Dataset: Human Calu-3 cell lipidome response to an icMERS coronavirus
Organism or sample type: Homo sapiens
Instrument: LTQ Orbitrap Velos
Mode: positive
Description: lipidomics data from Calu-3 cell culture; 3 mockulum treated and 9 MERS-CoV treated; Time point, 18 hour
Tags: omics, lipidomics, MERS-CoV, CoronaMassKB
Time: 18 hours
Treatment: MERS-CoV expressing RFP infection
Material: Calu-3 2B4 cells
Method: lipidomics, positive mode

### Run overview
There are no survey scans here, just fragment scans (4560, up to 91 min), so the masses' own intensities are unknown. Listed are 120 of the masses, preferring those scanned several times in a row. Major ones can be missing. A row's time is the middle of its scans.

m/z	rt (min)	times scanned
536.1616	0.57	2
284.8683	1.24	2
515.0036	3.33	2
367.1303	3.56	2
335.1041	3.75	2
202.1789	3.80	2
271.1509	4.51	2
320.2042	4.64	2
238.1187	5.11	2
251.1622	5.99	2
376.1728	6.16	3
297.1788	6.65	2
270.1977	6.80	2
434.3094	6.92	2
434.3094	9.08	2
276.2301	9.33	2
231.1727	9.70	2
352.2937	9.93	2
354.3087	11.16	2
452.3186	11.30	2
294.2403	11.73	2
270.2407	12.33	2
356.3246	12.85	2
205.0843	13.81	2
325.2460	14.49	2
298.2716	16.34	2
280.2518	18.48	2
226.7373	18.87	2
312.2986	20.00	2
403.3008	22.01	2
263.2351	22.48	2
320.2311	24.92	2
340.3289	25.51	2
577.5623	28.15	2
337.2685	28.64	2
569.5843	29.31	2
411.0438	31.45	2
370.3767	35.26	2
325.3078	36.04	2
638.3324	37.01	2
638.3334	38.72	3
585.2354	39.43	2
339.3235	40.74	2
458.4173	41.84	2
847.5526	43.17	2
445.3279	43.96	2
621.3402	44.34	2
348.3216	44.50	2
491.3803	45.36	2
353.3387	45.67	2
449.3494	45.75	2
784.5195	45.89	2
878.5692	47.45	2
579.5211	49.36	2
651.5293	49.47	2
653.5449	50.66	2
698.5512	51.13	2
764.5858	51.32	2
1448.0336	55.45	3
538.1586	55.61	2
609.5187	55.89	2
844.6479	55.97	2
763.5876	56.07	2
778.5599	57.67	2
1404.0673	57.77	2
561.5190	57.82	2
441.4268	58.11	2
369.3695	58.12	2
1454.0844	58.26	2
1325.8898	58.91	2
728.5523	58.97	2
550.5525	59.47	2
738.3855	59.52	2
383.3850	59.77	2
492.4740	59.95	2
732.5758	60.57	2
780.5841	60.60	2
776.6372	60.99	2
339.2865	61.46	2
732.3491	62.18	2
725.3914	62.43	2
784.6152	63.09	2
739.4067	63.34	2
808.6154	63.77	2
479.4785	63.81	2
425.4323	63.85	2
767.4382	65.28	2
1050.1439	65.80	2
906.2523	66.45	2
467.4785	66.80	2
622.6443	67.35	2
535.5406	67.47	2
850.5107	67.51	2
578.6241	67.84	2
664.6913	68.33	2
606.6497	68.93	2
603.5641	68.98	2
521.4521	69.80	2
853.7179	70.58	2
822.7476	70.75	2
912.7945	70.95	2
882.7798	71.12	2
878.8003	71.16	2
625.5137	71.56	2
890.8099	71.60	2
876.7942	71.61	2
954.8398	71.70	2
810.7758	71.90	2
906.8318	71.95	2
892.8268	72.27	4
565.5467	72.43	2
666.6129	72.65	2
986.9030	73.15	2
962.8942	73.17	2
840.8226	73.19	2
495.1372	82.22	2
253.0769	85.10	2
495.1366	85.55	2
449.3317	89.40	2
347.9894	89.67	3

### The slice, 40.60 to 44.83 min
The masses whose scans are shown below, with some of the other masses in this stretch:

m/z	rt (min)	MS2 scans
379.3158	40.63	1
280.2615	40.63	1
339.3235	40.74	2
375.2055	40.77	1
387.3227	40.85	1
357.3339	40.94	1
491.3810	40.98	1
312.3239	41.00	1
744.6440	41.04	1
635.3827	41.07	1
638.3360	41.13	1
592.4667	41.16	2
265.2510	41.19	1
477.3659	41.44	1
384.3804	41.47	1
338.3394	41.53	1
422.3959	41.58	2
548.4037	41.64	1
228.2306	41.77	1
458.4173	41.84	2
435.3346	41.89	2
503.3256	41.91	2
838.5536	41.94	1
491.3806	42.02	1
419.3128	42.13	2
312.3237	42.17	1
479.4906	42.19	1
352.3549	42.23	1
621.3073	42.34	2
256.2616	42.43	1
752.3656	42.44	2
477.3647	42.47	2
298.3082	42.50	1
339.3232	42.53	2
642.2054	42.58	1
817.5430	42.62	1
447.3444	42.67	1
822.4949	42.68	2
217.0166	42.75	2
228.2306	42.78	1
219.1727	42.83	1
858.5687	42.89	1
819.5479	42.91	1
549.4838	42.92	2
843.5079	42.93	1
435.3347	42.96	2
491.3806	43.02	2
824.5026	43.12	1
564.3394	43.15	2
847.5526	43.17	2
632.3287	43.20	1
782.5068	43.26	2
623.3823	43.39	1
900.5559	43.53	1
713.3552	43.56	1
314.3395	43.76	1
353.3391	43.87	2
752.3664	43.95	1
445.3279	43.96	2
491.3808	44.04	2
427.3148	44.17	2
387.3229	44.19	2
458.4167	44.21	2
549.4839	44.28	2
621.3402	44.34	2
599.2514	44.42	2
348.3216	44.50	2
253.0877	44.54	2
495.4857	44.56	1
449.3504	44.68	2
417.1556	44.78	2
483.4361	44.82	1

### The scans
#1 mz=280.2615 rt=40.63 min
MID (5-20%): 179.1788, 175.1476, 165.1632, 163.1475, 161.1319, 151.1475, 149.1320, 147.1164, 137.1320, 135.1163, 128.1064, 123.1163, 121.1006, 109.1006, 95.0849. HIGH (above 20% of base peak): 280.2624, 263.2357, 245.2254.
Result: Tentatively the lipid FA 18:2 amide (C18H33NO, [M+H]+). Estimated probability 0.68.
Peak formulas, by exact mass:
- 95.0849 C7H11+
- 109.1006 C8H13+
- 121.1006 C9H13+
- 123.1163 C9H15+
- 128.1064 C7H14NO+
- 135.1163 C10H15+
- 137.1320 C10H17+
- 147.1164 C11H15+
- 149.1320 C11H17+
- 151.1475 C11H19+
- 163.1475 C12H19+
- 165.1632 C12H21+
- 179.1788 C13H23+
- 245.2254 C18H29+ loss of H2O + NH3
- 263.2357 C18H31O+ loss of NH3
- 280.2624 precursor

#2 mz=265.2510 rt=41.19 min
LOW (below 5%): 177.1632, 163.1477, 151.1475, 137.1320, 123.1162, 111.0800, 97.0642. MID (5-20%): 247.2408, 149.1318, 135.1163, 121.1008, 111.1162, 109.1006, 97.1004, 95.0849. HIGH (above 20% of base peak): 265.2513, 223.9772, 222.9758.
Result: Composition C18H33O+; not identified further. Estimated probability 1.00. Class: Fatty Acyls.
Peak formulas, by exact mass:
- 95.0849 C7H11+
- 97.0642 C6H9O+
- 97.1004 C7H13+
- 109.1006 C8H13+
- 111.0800 C7H11O+
- 111.1162 C8H15+
- 121.1008 C9H13+
- 123.1162 C9H15+
- 135.1163 C10H15+
- 137.1320 C10H17+
- 149.1318 C11H17+
- 151.1475 C11H19+
- 163.1477 C12H19+
- 177.1632 C13H21+ loss of C5H12O
- 247.2408 C18H31+ loss of H2O
- 265.2513 precursor

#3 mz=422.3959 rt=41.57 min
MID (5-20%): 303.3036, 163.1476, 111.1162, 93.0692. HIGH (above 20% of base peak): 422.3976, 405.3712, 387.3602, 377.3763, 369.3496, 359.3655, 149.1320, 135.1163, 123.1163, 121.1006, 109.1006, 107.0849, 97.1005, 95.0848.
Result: Best ion formula, uncertain: C27H52NO2+. Estimated probability 0.89.
Peak formulas, by exact mass:
- 93.0692 C7H9+
- 95.0848 C7H11+
- 97.1005 C7H13+
- 107.0849 C8H11+
- 109.1006 C8H13+
- 111.1162 C8H15+
- 121.1006 C9H13+
- 123.1163 C9H15+
- 135.1163 C10H15+
- 149.1320 C11H17+
- 163.1476 C12H19+
- 303.3036 C22H39+
- 359.3655 C26H47+ loss of CH5NO2
- 369.3496 C27H45+ loss of 2 H2O + NH3
- 377.3763 C26H49O+ loss of CH3NO
- 387.3602 C27H47O+ loss of H2O + NH3
- 405.3712 C27H49O2+ loss of NH3
- 422.3976 precursor

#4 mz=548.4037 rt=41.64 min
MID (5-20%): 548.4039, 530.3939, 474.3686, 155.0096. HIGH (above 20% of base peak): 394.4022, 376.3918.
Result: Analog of LPE O-18:2; mass difference +84.0939, +C6H12. Formula C29H58NO6P, [M+H]+. Likely change: C6H12 more (longer chain). The scaffold is a hypothesis.
Peak formulas, by exact mass:
- 155.0096 C3H8O5P+
- 376.3918 C26H50N+
- 394.4022 C26H52NO+
- 474.3686 C26H53NO4P+ loss of C3H6O2
- 548.4039 precursor

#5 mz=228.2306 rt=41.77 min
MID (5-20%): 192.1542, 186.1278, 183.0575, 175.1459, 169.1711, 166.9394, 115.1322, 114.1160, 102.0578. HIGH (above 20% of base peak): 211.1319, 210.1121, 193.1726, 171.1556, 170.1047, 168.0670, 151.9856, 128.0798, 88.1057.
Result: Best ion formula, uncertain: C14H30NO+. Much of the strong signal is not assigned to this ion.

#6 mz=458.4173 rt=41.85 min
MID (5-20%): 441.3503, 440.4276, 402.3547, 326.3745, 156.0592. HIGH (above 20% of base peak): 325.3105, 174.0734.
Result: Composition C27H56NO4+; not identified further. This scan alone may not settle the call.

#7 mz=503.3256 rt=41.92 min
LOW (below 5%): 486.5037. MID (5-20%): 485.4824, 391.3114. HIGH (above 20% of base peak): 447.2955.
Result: Composition C30H48O4P+; not identified further. This scan alone may not settle the call. Much of the strong signal is not assigned to this ion.

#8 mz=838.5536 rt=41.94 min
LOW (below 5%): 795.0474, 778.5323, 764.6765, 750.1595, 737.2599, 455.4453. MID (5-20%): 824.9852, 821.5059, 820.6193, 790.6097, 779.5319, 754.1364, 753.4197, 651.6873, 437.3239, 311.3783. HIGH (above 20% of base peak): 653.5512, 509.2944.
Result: Lipid: PS 40:5 (C46H80NO10P, [M+H]+).
Peak formulas, by exact mass:
- 437.3239 C26H45O5+
- 455.4453 C29H59O3+
- 778.5323 C44H77NO8P+ loss of C2H4O2

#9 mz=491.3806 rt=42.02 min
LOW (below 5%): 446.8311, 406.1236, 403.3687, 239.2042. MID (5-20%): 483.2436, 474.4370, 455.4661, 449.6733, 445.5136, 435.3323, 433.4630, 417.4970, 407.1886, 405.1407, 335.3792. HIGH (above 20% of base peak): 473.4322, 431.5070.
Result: Best ion formula, uncertain: C29H51N2O4+. This scan alone may not settle the call. Much of the strong signal is not assigned to this ion.

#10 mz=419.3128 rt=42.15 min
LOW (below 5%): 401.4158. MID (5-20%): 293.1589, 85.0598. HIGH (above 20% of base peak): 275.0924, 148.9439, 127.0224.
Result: Best ion formula, uncertain: C26H43O4+. This scan alone may not settle the call. Much of the strong signal is not assigned to this ion.

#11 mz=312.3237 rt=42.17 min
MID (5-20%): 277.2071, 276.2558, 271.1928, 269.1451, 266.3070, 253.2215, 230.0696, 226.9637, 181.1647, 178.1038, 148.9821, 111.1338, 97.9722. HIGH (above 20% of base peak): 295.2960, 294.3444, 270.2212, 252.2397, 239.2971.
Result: Best ion formula, uncertain: C20H42NO+.

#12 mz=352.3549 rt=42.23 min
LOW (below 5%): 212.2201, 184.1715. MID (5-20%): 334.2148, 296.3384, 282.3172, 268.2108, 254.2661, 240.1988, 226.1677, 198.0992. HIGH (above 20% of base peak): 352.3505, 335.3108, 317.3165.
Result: Composition C23H46NO+; not identified further. This scan alone may not settle the call. Much of the strong signal is not assigned to this ion.

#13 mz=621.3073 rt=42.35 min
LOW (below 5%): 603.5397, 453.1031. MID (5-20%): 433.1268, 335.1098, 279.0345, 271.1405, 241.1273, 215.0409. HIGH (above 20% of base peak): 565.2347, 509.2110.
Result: Composition C33H51O7P2+; not identified further. This scan alone may not settle the call. Much of the strong signal is not assigned to this ion.

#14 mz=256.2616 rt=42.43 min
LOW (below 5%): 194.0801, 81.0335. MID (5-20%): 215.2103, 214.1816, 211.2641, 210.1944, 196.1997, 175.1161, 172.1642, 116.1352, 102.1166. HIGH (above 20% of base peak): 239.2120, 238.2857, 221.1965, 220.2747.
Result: Best ion formula, uncertain: C16H34NO+. Much of the strong signal is not assigned to this ion.

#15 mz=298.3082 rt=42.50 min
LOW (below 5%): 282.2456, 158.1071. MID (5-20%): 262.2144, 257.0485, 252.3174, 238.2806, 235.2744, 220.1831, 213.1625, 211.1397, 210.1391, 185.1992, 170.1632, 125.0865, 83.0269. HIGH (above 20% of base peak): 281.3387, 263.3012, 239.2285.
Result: Best ion formula, uncertain: C19H40NO+.

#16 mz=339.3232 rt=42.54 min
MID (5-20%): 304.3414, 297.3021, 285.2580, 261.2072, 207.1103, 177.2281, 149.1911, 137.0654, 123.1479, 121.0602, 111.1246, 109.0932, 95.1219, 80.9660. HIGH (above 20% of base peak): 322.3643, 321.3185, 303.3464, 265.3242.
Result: Best ion formula, uncertain: C22H43O2+. Much of the strong signal is not assigned to this ion.

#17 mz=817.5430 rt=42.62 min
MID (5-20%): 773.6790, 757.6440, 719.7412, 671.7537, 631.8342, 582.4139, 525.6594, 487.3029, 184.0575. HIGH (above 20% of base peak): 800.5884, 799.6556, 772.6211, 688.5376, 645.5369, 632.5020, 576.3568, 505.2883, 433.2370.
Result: Tentatively the lipid PC 38:9 (C46H74NO8P, [M+NH4]+). This scan alone may not settle the call. Estimated probability 0.66.
Peak formulas, by exact mass:
- 576.3568 C33H53O6P+•
- 582.4139 C36H56NO5+
- 632.5020 C42H66NO3+
- 688.5376 C42H75NO4P+

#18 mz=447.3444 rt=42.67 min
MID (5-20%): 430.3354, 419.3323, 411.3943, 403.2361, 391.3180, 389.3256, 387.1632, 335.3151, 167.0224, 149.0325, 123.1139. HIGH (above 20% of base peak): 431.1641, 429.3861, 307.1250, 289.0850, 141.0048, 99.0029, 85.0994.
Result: Best ion formula, uncertain: C28H47O4+. This scan alone may not settle the call. Much of the strong signal is not assigned to this ion.

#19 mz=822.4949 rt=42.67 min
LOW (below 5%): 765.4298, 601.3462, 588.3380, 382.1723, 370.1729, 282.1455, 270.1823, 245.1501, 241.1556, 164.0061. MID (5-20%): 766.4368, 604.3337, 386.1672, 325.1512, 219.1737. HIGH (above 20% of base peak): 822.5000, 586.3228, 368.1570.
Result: Ion C48H69N3NaO7+, likely [M+Na]+ of C48H69N3O7; structure open. Estimated probability 0.89.
Ranked candidates for C48H69N3O7 [M+Na]+:
- 0.07 CC(C)(C)c1cc(Cn2c(=O)n(Cc3cc(C(C)(C)C)c(O)c(C(C)(C)C)c3)c(=O)n(Cc3cc(C(C)(C)C)c(O)c(C(C)(C)CO)c3)c2=O)cc(C(C)(C)C)c1O (in silico)
- 0.04 CC(C)(C)c1cc(Cn2c(=O)n(Cc3cc(C(C)(C)C)c(O)c(C(C)(C)C)c3)c(=O)n(C(O)c3cc(C(C)(C)C)c(O)c(C(C)(C)C)c3)c2=O)cc(C(C)(C)C)c1O (in silico)
- 0.04 CC(C)(C)c1cc(Cn2c(=O)n(Cc3cc(C(C)(C)C)c(O)c(C(C)(C)C)c3)c(=O)n(Cc3cc(C(C)(C)C)c(O)c(C(C)(C)C)c3O)c2=O)cc(C(C)(C)C)c1O (in silico)
- 0.85 something else
Peak formulas, by exact mass:
- 164.0061 C4H3N3NaO3+
- 219.1737 C15H23O+
- 241.1556 C15H22NaO+
- 245.1501 C14H22NaO2+
- 270.1823 C16H25NNaO+
- 282.1455 C16H21NNaO2+
- 325.1512 C17H22N2NaO3+
- 368.1570 C18H23N3NaO4+
- 370.1729 C18H25N3NaO4+
- 382.1723 C19H25N3NaO4+
- 386.1672 C18H25N3NaO5+
- 586.3228 C33H45N3NaO5+
- 588.3380 C33H47N3NaO5+
- 766.4368 C44H61N3NaO7+ loss of C4H8
- 822.5000 precursor

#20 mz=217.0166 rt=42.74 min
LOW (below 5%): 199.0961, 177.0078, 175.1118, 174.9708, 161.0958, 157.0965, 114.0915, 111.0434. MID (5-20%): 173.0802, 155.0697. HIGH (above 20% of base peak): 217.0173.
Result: Precursor loses C3H6 to 174.9708. Small ions: 111.0434 C6H7O2+.

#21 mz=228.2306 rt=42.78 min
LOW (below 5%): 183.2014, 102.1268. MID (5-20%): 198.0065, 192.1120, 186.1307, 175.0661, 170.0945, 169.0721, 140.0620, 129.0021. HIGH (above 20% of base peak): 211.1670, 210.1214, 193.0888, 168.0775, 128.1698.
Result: Best ion formula, uncertain: C14H30NO+. This scan alone may not settle the call. Much of the strong signal is not assigned to this ion.

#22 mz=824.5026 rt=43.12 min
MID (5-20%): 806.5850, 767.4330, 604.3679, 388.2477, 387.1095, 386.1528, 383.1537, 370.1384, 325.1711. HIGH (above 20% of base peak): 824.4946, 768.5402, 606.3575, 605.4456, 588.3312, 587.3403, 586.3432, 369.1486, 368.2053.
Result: Best ion formula, uncertain: C48H69N3NaO7+. The selected precursor is its M+2 isotope peak. Estimated probability 0.71.

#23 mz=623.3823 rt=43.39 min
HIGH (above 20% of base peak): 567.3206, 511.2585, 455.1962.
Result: Precursor loses C4H8 to 567.3206. Candidate ion formulas, none certain: C38H56O5P+, score 0.10.

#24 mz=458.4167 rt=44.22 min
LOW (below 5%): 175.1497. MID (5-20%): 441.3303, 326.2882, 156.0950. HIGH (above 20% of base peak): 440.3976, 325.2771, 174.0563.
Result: Composition C27H56NO4+; not identified further. This scan alone may not settle the call. Much of the strong signal is not assigned to this ion.

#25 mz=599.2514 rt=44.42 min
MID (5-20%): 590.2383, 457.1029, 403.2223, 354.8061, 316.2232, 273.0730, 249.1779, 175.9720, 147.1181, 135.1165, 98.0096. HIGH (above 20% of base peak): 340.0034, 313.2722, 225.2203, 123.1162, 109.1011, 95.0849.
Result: Small ions: 135.1165 C10H15+, 123.1162 C9H15+, 109.1011 C8H13+, 95.0849 C7H11+.

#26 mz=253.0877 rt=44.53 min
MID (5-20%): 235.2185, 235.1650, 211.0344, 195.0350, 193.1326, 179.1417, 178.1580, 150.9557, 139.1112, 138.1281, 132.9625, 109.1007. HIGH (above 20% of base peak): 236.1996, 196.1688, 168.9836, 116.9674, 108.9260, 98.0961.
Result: Small ions: 139.1112 C9H15O+, 109.1007 C8H13+.

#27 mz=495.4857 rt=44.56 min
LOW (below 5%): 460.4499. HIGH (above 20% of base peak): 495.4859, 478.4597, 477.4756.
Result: Ion C31H63N2O2+, likely [M+H]+ of C31H62N2O2; structure open. Estimated probability 0.92.
Peak formulas, by exact mass:
- 460.4499 C31H58NO+ loss of H2O + NH3
- 477.4756 C31H61N2O+ loss of H2O
- 478.4597 C31H60NO2+ loss of NH3
- 495.4859 precursor

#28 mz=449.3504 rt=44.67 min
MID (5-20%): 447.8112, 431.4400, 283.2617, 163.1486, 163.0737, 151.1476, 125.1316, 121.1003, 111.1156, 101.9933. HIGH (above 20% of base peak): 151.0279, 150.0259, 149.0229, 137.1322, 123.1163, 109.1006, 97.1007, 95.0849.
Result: Small ions: 151.1476 C11H19+, 137.1322 C10H17+, 125.1316 C9H17+, 123.1163 C9H15+, 121.1003 C9H13+, 109.1006 C8H13+, 97.1007 C7H13+, 95.0849 C7H11+.

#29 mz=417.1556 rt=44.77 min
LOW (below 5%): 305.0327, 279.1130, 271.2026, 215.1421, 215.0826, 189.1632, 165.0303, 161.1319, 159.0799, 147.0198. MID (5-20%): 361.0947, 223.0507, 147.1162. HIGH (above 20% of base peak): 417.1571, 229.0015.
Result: [M+H]+ of C19H30O6P2; a weak lead is CC(C)(C)c1ccc(OP2OCC3(COP(O)OC3)CO2)c(C(C)(C)C)c1 or something close to it. Estimated probability 0.51.
Ranked candidates for C19H30O6P2 [M+H]+:
- 0.35 CC(C)(C)c1ccc(OP2OCC3(COP(O)OC3)CO2)c(C(C)(C)C)c1
- 0.65 something else
Peak formulas, by exact mass:
- 147.0198 C5H8O3P+
- 147.1162 C11H15+
- 159.0799 C11H11O+
- 161.1319 C12H17+
- 189.1632 C14H21+
- 215.0826 C10H16O3P+
- 215.1421 C15H19O+
- 223.0507 C11H12O3P+
- 229.0015 C5H11O6P2+
- 279.1130 C15H20O3P+
- 305.0327 C11H15O6P2+
- 361.0947 C15H23O6P2+ loss of C4H8
- 417.1571 precursor

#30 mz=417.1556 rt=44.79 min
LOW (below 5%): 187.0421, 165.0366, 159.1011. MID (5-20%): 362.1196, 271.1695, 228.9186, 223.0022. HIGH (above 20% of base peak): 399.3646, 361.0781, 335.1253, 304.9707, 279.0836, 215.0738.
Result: Best ion formula, uncertain: C19H31O6P2+. This scan alone may not settle the call. Much of the strong signal is not assigned to this ion.

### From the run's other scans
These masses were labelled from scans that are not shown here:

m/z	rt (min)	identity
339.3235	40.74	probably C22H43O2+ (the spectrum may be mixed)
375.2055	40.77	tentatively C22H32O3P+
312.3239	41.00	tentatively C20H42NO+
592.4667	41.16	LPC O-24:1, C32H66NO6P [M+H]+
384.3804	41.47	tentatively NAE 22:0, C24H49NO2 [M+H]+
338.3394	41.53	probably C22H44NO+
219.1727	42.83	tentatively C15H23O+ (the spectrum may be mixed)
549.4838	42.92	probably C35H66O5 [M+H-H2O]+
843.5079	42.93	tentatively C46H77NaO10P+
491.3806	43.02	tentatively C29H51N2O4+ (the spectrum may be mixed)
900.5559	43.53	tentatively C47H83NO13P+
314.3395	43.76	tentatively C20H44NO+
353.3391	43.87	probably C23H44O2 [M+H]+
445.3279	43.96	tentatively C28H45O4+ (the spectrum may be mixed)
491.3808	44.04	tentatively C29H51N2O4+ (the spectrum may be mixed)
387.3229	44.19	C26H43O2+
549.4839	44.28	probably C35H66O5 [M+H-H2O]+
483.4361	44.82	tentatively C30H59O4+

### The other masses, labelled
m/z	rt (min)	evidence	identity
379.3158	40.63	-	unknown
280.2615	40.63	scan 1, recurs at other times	tentatively FA 18:2 amide, C18H33NO [M+H]+ (perhaps background, or a peak's tail)
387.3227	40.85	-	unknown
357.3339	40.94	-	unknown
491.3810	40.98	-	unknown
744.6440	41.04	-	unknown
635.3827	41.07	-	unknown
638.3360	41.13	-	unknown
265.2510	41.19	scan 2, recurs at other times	C18H33O+ (perhaps background, or a peak's tail)
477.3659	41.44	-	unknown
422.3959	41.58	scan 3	tentatively C27H52NO2+
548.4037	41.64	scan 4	probably C29H58NO6P [M+H]+
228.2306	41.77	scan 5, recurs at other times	tentatively C14H30NO+ (the spectrum may be mixed) (perhaps background, or a peak's tail)
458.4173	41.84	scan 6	probably C27H56NO4+
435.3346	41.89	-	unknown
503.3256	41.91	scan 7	probably C30H48O4P+ (the spectrum may be mixed)
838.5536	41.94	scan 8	PS 40:5, C46H80NO10P [M+H]+
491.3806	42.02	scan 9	tentatively C29H51N2O4+ (the spectrum may be mixed)
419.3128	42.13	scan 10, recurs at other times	tentatively C26H43O4+ (the spectrum may be mixed) (perhaps background, or a peak's tail)
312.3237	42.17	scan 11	tentatively C20H42NO+
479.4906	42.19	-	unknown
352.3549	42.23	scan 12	probably C23H46NO+ (the spectrum may be mixed)
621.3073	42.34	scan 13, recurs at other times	probably C33H51O7P2+ (the spectrum may be mixed) (perhaps background, or a peak's tail)
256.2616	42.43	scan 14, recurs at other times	tentatively C16H34NO+ (the spectrum may be mixed) (perhaps background, or a peak's tail)
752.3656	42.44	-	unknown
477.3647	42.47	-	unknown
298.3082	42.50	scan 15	tentatively C19H40NO+
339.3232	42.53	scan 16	tentatively C22H43O2+ (the spectrum may be mixed)
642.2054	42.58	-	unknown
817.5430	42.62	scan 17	tentatively PC 38:9, C46H74NO8P [M+NH4]+
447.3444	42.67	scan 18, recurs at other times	tentatively C28H47O4+ (the spectrum may be mixed) (perhaps background, or a peak's tail)
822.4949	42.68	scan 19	probably C48H69N3O7 [M+Na]+
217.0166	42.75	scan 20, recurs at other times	unknown (perhaps background, or a peak's tail)
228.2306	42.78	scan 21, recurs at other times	tentatively C14H30NO+ (the spectrum may be mixed) (perhaps background, or a peak's tail)
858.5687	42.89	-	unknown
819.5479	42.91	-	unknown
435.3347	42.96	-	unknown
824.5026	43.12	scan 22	perhaps an isotope peak of C48H69N3NaO7+
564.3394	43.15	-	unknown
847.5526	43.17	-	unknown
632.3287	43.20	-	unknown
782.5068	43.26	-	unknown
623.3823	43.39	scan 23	unknown
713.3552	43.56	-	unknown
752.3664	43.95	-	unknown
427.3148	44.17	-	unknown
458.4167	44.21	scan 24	probably C27H56NO4+ (the spectrum may be mixed)
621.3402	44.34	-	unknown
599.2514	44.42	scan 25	unknown
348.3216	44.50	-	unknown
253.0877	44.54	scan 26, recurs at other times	unknown (perhaps background, or a peak's tail)
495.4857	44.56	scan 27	probably C31H62N2O2 [M+H]+
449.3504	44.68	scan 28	unknown
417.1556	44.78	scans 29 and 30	tentatively CC(C)(C)c1ccc(OP2OCC3(COP(O)OC3)CO2)c(C(C)(C)C)c1 or an isomer, C19H30O6P2 [M+H]+, usually a lab contaminant